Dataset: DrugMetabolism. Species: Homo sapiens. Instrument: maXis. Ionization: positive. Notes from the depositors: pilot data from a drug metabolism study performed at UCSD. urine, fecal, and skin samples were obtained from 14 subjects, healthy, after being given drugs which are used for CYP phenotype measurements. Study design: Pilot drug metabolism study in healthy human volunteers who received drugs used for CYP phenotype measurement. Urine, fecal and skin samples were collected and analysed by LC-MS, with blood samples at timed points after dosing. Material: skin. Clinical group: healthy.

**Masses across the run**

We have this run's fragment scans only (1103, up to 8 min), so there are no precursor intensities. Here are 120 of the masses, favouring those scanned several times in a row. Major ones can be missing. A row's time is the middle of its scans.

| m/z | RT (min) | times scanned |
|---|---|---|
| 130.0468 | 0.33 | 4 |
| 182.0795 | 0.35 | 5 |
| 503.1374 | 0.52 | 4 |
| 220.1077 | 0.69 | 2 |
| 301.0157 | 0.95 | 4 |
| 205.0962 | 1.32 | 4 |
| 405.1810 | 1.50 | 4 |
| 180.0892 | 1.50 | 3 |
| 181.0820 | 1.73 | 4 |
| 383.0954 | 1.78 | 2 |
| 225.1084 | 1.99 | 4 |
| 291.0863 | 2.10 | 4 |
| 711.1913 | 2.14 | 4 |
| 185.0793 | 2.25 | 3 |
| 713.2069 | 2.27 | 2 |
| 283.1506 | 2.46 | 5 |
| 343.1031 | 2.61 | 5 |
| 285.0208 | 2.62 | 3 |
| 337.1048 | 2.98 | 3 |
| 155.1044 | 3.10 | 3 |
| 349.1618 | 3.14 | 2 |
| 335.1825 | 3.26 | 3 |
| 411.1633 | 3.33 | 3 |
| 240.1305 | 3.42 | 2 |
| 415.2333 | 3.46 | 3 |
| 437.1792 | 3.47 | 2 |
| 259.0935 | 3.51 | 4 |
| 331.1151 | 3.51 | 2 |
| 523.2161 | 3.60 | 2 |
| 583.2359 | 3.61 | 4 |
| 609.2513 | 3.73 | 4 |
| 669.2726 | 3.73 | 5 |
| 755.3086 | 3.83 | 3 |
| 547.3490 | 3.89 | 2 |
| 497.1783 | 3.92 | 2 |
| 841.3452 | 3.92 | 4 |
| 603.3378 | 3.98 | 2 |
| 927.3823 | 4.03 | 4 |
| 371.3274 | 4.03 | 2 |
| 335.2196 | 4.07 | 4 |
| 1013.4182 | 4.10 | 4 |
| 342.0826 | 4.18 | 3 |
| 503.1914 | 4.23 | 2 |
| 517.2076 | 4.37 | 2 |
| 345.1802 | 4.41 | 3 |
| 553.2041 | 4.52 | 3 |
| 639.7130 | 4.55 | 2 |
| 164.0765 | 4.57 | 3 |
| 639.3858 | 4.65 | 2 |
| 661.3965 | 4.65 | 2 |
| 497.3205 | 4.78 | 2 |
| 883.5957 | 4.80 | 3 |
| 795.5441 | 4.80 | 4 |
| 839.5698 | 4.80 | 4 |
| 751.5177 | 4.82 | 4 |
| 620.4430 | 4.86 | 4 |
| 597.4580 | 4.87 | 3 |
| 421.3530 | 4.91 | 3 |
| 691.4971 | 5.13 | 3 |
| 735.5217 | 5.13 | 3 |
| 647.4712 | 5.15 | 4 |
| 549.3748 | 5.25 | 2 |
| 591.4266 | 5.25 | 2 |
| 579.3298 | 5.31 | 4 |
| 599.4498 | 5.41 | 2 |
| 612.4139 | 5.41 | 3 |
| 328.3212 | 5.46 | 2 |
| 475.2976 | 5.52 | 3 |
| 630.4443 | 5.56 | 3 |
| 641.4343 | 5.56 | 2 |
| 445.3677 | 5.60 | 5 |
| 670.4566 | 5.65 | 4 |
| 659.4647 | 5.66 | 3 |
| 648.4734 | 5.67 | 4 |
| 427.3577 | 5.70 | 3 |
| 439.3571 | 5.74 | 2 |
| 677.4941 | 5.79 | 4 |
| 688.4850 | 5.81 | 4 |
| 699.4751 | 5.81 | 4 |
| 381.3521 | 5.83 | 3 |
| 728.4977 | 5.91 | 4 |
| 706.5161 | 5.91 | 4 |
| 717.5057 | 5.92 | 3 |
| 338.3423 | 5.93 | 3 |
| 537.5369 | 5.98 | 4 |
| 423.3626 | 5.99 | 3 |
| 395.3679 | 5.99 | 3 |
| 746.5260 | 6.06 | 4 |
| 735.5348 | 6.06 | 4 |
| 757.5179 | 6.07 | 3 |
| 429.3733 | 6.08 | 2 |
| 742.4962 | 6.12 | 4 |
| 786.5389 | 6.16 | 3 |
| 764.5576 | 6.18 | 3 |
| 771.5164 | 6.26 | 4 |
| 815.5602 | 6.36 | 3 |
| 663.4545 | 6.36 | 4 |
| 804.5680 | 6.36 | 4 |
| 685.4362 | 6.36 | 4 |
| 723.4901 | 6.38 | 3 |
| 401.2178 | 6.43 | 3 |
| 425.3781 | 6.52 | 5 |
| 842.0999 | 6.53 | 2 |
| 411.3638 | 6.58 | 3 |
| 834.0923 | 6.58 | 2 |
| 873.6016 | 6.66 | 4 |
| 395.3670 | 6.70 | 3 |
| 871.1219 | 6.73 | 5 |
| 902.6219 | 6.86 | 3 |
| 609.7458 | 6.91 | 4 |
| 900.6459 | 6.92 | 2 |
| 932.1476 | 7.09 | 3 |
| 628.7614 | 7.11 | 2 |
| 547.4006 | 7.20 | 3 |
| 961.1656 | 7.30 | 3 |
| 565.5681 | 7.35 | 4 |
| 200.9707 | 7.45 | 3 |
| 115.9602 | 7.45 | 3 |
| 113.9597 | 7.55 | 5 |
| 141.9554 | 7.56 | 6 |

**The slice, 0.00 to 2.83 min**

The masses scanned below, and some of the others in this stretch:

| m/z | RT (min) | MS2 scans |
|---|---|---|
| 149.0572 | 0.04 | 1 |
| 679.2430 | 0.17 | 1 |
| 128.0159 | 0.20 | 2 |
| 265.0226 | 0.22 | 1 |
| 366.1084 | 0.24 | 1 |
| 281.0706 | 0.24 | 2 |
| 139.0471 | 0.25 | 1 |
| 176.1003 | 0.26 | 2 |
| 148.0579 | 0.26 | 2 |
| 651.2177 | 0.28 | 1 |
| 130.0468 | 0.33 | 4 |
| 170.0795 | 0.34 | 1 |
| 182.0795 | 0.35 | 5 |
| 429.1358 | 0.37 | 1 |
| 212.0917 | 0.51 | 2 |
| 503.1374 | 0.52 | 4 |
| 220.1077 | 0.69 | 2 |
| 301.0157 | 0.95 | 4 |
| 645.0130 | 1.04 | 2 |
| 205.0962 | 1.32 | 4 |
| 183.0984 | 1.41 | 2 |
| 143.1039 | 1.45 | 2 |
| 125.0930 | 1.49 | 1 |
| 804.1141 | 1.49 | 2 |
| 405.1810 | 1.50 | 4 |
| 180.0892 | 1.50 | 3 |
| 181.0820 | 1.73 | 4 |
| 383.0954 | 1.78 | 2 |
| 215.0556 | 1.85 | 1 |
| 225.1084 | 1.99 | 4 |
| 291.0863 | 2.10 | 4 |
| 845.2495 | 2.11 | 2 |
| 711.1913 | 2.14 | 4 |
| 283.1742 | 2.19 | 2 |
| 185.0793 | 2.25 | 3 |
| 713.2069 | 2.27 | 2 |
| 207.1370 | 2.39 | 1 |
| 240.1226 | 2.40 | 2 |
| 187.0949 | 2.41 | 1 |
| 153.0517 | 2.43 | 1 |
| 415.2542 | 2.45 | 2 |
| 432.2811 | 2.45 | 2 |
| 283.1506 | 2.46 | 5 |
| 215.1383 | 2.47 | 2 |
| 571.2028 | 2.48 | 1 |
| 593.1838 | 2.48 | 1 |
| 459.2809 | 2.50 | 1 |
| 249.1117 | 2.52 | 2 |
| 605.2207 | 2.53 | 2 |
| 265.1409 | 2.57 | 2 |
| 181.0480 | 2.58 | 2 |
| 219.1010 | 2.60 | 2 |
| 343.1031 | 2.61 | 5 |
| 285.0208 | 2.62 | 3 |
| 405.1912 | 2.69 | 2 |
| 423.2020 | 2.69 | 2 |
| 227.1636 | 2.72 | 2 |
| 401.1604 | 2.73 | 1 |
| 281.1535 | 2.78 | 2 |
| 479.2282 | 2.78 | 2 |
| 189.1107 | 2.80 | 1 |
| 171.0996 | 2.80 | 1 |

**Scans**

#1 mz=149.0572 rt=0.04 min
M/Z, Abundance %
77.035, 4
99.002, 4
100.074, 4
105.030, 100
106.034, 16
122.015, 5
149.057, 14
Ion C7H10NaO2+, likely [M+Na]+ of C7H10O2; structure open. A better scan would help confirm this.
Assigned peaks: 149.057: C7H10NaO2+ (precursor) | 105.030: C5H6NaO+

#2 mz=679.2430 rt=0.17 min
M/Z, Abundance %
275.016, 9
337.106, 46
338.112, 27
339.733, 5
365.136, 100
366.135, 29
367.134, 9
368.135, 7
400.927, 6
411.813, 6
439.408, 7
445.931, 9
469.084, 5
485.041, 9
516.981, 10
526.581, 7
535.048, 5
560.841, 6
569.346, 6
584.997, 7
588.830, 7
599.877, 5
Tentative formulas, best first: C29H43O18+, score 0.28.

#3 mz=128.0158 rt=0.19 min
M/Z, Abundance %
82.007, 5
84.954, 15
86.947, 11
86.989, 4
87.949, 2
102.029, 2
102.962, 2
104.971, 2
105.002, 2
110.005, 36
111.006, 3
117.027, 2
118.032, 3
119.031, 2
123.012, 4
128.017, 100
Tentatively Pyrithione, On1ccccc1=S (C5H5NOS, [M+H]+).
Assigned peaks: 128.017: C5H6NOS+ (precursor) | 110.005: C5H4NS+ | 86.989: C3H3OS+
Structure candidates for C5H5NOS [M+H]+, most likely first: Pyrithione, On1ccccc1=S (63%) | other (37%)

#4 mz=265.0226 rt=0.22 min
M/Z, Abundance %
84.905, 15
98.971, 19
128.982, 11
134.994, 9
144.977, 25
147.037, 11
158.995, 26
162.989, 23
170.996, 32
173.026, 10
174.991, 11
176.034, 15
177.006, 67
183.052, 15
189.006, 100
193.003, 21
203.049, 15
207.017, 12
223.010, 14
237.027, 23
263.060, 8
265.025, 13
Precursor loses CO to 237.027, C2H2O to 223.010.

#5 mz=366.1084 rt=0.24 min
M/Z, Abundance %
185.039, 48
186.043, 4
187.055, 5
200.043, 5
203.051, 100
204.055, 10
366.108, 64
Tentative formulas, best first: C19H16N3O5+, score 0.36.

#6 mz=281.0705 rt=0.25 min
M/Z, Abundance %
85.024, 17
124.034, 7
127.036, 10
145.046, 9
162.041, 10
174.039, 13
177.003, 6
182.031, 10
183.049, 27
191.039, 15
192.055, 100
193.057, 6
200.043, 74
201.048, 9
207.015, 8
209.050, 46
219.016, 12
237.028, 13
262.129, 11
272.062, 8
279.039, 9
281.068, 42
Reads as calcium adduct ion (CaC12H17O5+).

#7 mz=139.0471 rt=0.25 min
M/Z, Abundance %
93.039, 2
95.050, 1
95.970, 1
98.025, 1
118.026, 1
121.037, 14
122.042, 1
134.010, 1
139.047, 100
The ion is C4H8N2NaO2+. A better scan would help confirm this.
Assigned peaks: 139.047: C4H8N2NaO2+ (precursor) | 121.037: C4H6N2NaO+

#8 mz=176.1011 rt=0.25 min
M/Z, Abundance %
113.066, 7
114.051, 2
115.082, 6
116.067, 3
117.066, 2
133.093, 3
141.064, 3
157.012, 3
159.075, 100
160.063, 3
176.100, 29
Tentatively Citrulline, NC(=O)NCCCC(N)C(=O)O (C6H13N3O3, [M+H]+). A better scan would help confirm this.
Assigned peaks: 176.100: C6H14N3O3+ (precursor) | 159.075: C6H11N2O3+
Structure candidates for C6H13N3O3 [M+H]+, most likely first: Citrulline, NC(=O)NCCCC(N)C(=O)O (63%) | other (37%)

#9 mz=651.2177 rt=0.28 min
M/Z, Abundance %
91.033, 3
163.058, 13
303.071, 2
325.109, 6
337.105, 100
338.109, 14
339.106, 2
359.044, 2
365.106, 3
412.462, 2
The ion is C36H36NaO10+.
Assigned peaks: 163.058: C6H11O5+

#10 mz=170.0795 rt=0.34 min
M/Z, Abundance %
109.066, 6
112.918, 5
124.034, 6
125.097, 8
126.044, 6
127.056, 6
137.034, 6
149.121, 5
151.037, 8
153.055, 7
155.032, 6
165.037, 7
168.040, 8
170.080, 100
Ion formula probably C8H12NO3+. A better scan would help confirm this.

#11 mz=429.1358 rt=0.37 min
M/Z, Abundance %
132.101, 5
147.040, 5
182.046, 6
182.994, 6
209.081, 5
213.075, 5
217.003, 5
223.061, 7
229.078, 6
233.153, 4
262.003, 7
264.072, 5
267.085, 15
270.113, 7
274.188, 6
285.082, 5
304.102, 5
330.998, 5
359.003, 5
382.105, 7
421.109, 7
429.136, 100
Precursor loses C6H10O5 to 267.085.

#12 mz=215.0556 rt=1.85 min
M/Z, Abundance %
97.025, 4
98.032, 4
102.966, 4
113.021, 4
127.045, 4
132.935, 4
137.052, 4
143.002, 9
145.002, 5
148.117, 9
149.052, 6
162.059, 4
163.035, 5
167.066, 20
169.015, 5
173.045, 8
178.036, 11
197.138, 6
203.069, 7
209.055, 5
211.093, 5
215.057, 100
Precursor loses C2H2O to 173.045, C2H6O to 169.015.

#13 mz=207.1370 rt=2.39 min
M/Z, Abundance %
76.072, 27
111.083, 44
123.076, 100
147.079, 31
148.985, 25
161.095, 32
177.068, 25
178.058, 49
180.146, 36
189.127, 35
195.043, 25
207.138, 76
The ion is C13H19O2+. A better scan would help confirm this.

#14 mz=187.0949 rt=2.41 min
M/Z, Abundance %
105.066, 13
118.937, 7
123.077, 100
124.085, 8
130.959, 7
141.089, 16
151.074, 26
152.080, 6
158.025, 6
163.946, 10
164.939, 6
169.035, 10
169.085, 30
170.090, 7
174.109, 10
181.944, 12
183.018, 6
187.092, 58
Precursor loses 2 H2O to 151.074, CH2O2 to 141.089, CH2O2 + H2O to 123.077.

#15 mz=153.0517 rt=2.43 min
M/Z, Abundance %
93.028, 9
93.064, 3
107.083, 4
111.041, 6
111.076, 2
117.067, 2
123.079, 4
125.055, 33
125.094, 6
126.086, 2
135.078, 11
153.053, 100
Ion formula probably C6H10NaO3+. A better scan would help confirm this.

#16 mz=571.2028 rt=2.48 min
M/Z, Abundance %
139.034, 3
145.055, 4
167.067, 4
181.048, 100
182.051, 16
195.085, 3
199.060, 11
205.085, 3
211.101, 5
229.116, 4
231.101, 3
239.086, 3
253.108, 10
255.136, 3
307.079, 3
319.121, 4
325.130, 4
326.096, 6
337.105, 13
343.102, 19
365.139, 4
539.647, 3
Ion C26H35O14+, likely [M+H]+ of C26H34O14; structure open.
Assigned peaks: 365.139: C15H25O10+ | 343.102: C15H19O9+ | 325.130: C16H21O7+ | 319.121: C10H23O11+ | 253.108: C13H17O5+ | 199.060: C9H11O5+ | 181.048: C9H9O4+

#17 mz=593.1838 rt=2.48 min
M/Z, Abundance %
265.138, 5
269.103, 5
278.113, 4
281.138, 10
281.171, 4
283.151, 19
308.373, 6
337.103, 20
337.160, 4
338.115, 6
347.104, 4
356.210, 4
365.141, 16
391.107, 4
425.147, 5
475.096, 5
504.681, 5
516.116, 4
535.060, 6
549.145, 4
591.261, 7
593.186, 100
Elutes with scan 16, and the two masses fit one molecule, C26H34O14, as [M+H]+ there and [M+Na]+ here. The ion is then C26H34NaO14+.
Assigned peaks: 593.186: C26H34NaO14+ (precursor) | 391.107: C12H23O14+ | 337.103: C18H18NaO5+ | 281.138: C15H21O5+ | 269.103: C13H17O6+ | 265.138: C13H22NaO4+

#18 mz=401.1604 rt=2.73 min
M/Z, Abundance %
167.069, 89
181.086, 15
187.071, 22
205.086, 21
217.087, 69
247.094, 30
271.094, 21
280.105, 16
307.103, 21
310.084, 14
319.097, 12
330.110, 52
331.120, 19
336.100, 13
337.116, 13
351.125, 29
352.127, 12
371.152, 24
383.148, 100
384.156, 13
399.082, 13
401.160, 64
Ion formula probably C22H25O7+.
Assigned peaks: 401.160: C22H25O7+ (precursor) | 383.148: C22H23O6+ | 319.097: C20H15O4+ | 271.094: C16H15O4+ | 247.094: C14H15O4+ | 217.087: C13H13O3+ | 205.086: C12H13O3+ | 181.086: C10H13O3+ | 167.069: C9H11O3+

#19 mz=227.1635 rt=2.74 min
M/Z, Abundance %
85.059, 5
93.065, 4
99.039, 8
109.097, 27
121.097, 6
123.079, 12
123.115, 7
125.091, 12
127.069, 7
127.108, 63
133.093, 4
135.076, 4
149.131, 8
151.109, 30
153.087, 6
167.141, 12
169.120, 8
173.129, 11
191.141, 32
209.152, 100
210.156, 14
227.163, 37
Ion C13H23O3+, likely [M+H]+ of C13H22O3; structure open.

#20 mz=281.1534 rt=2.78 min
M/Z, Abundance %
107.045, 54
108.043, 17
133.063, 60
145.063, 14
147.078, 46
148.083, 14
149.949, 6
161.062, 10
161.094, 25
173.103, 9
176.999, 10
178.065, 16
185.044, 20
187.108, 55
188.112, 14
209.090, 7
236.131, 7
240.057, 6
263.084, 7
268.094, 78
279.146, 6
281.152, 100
The ion is C19H21O2+. This ion alone may not settle the call. Much of the strong signal is not assigned to this ion.

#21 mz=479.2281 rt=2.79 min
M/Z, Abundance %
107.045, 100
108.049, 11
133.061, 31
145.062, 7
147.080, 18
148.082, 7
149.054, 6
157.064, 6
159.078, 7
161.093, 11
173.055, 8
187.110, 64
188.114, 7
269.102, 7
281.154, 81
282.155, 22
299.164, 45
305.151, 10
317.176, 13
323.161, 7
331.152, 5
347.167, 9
Ion C25H35O9+, likely [M+H]+ of C25H34O9; structure open. A better scan would help confirm this.
Assigned peaks: 347.167: C16H27O8+ | 331.152: C19H23O5+ | 317.176: C19H25O4+ | 299.164: C19H23O3+ | 281.154: C19H21O2+ | 269.102: C13H17O6+ | 187.110: C13H15O+ | 157.064: C11H9O+ | 147.080: C10H11O+
Structure candidates for C25H34O9 [M+H]+, most likely first: OCC1OC(OC(CCc2ccc(O)cc2)CC(O)CCc2ccc(O)cc2)C(O)C(O)C1O (17%) | other (83%)

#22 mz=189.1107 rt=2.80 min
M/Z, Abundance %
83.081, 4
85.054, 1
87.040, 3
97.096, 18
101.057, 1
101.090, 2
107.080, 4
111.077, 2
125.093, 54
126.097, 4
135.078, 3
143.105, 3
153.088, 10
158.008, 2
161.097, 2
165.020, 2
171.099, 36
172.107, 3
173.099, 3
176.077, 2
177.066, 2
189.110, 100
Tentatively Azelaic acid, O=C(O)CCCCCCCC(=O)O (C9H16O4, [M+H]+).

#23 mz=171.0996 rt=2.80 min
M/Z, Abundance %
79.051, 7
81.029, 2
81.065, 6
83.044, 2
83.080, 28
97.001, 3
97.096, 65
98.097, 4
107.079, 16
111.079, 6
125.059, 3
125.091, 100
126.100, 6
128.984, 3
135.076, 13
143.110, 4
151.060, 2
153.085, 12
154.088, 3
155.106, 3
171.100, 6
Elutes with scan 22, and the two masses fit one molecule, C9H16O4, as [M+H]+ there and [M+H-H2O]+ here. The ion is then C9H15O3+.

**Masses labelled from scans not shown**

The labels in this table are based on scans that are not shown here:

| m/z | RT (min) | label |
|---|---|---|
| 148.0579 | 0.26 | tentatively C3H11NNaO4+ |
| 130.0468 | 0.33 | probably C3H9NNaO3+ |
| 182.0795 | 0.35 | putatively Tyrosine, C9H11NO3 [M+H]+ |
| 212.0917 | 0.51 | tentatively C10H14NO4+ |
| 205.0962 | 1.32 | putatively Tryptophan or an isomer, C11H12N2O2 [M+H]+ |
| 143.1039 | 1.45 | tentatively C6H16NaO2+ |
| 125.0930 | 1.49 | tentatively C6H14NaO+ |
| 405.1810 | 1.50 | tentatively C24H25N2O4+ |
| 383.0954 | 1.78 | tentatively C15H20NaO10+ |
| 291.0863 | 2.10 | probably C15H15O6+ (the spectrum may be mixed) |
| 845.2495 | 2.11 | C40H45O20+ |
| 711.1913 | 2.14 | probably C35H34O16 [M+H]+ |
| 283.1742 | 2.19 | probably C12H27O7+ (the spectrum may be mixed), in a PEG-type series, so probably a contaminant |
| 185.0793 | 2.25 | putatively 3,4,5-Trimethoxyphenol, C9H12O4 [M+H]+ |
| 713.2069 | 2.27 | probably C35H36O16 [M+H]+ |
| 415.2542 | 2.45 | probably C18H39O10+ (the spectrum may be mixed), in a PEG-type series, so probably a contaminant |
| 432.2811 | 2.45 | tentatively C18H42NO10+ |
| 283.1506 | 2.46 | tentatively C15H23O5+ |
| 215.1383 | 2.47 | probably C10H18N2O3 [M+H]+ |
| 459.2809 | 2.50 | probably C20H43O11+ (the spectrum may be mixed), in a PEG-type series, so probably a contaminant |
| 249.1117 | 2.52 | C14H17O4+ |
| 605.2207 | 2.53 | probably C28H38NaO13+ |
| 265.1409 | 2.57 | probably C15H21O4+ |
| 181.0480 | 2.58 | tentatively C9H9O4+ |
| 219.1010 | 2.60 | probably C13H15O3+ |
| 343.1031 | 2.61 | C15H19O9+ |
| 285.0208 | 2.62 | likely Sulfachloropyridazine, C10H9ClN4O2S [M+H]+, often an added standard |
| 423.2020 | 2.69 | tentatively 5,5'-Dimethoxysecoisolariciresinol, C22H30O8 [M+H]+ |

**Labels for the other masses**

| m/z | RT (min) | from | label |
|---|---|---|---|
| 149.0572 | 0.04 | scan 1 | probably C7H10O2 [M+Na]+ |
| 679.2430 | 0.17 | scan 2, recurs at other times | not assigned (perhaps background, or a peak's tail) |
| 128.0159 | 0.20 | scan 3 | tentatively Pyrithione, C5H5NOS [M+H]+ |
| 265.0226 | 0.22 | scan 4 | not assigned |
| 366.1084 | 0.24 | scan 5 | not assigned |
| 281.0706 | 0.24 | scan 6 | probably a calcium adduct ion |
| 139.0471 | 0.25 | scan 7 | probably C4H8N2NaO2+ |
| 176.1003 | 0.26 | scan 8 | tentatively Citrulline, C6H13N3O3 [M+H]+ |
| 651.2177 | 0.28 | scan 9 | C36H36NaO10+ |
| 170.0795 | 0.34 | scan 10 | tentatively C8H12NO3+ |
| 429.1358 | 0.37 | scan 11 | not assigned |
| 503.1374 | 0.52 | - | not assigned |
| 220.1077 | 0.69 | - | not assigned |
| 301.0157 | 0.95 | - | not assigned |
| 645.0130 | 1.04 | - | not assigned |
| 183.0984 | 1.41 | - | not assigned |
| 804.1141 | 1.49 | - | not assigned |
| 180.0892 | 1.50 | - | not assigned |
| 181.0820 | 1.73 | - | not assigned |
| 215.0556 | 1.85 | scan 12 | not assigned |
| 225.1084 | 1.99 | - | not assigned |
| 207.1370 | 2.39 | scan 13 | probably C13H19O2+ |
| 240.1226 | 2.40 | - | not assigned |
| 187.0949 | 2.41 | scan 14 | not assigned |
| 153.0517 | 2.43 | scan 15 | tentatively C6H10NaO3+ |
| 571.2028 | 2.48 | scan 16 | probably C26H34O14 [M+H]+ |
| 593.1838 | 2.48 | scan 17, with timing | probably [M+Na]+ of the molecule that gives 571.2028 (C26H34O14) |
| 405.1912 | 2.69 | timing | probably [M+H-H2O]+ of the molecule that gives 423.2020 (tentatively 5,5'-Dimethoxysecoisolariciresinol) |
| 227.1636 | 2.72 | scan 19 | probably C13H22O3 [M+H]+ |
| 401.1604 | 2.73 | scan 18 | tentatively C22H25O7+ |
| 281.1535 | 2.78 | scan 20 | probably C19H21O2+ (the spectrum may be mixed) |
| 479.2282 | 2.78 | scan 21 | probably C25H34O9 [M+H]+ |
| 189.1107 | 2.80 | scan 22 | tentatively Azelaic acid, C9H16O4 [M+H]+ |
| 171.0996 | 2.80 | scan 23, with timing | probably [M+H-H2O]+ of the molecule that gives 189.1107 (tentatively Azelaic acid) |

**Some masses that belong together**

- At 2.48 min, 2 masses probably come from one molecule, C26H34O14: 571.2028 [M+H]+ and 593.1838 [M+Na]+.
- At 2.69 min, 2 masses probably come from one molecule, tentatively 5,5'-Dimethoxysecoisolariciresinol (C22H30O8): 423.2020 [M+H]+ and 405.1912 [M+H-H2O]+.
- At 2.80 min, 2 masses probably come from one molecule, tentatively Azelaic acid (C9H16O4): 189.1107 [M+H]+ and 171.0996 [M+H-H2O]+.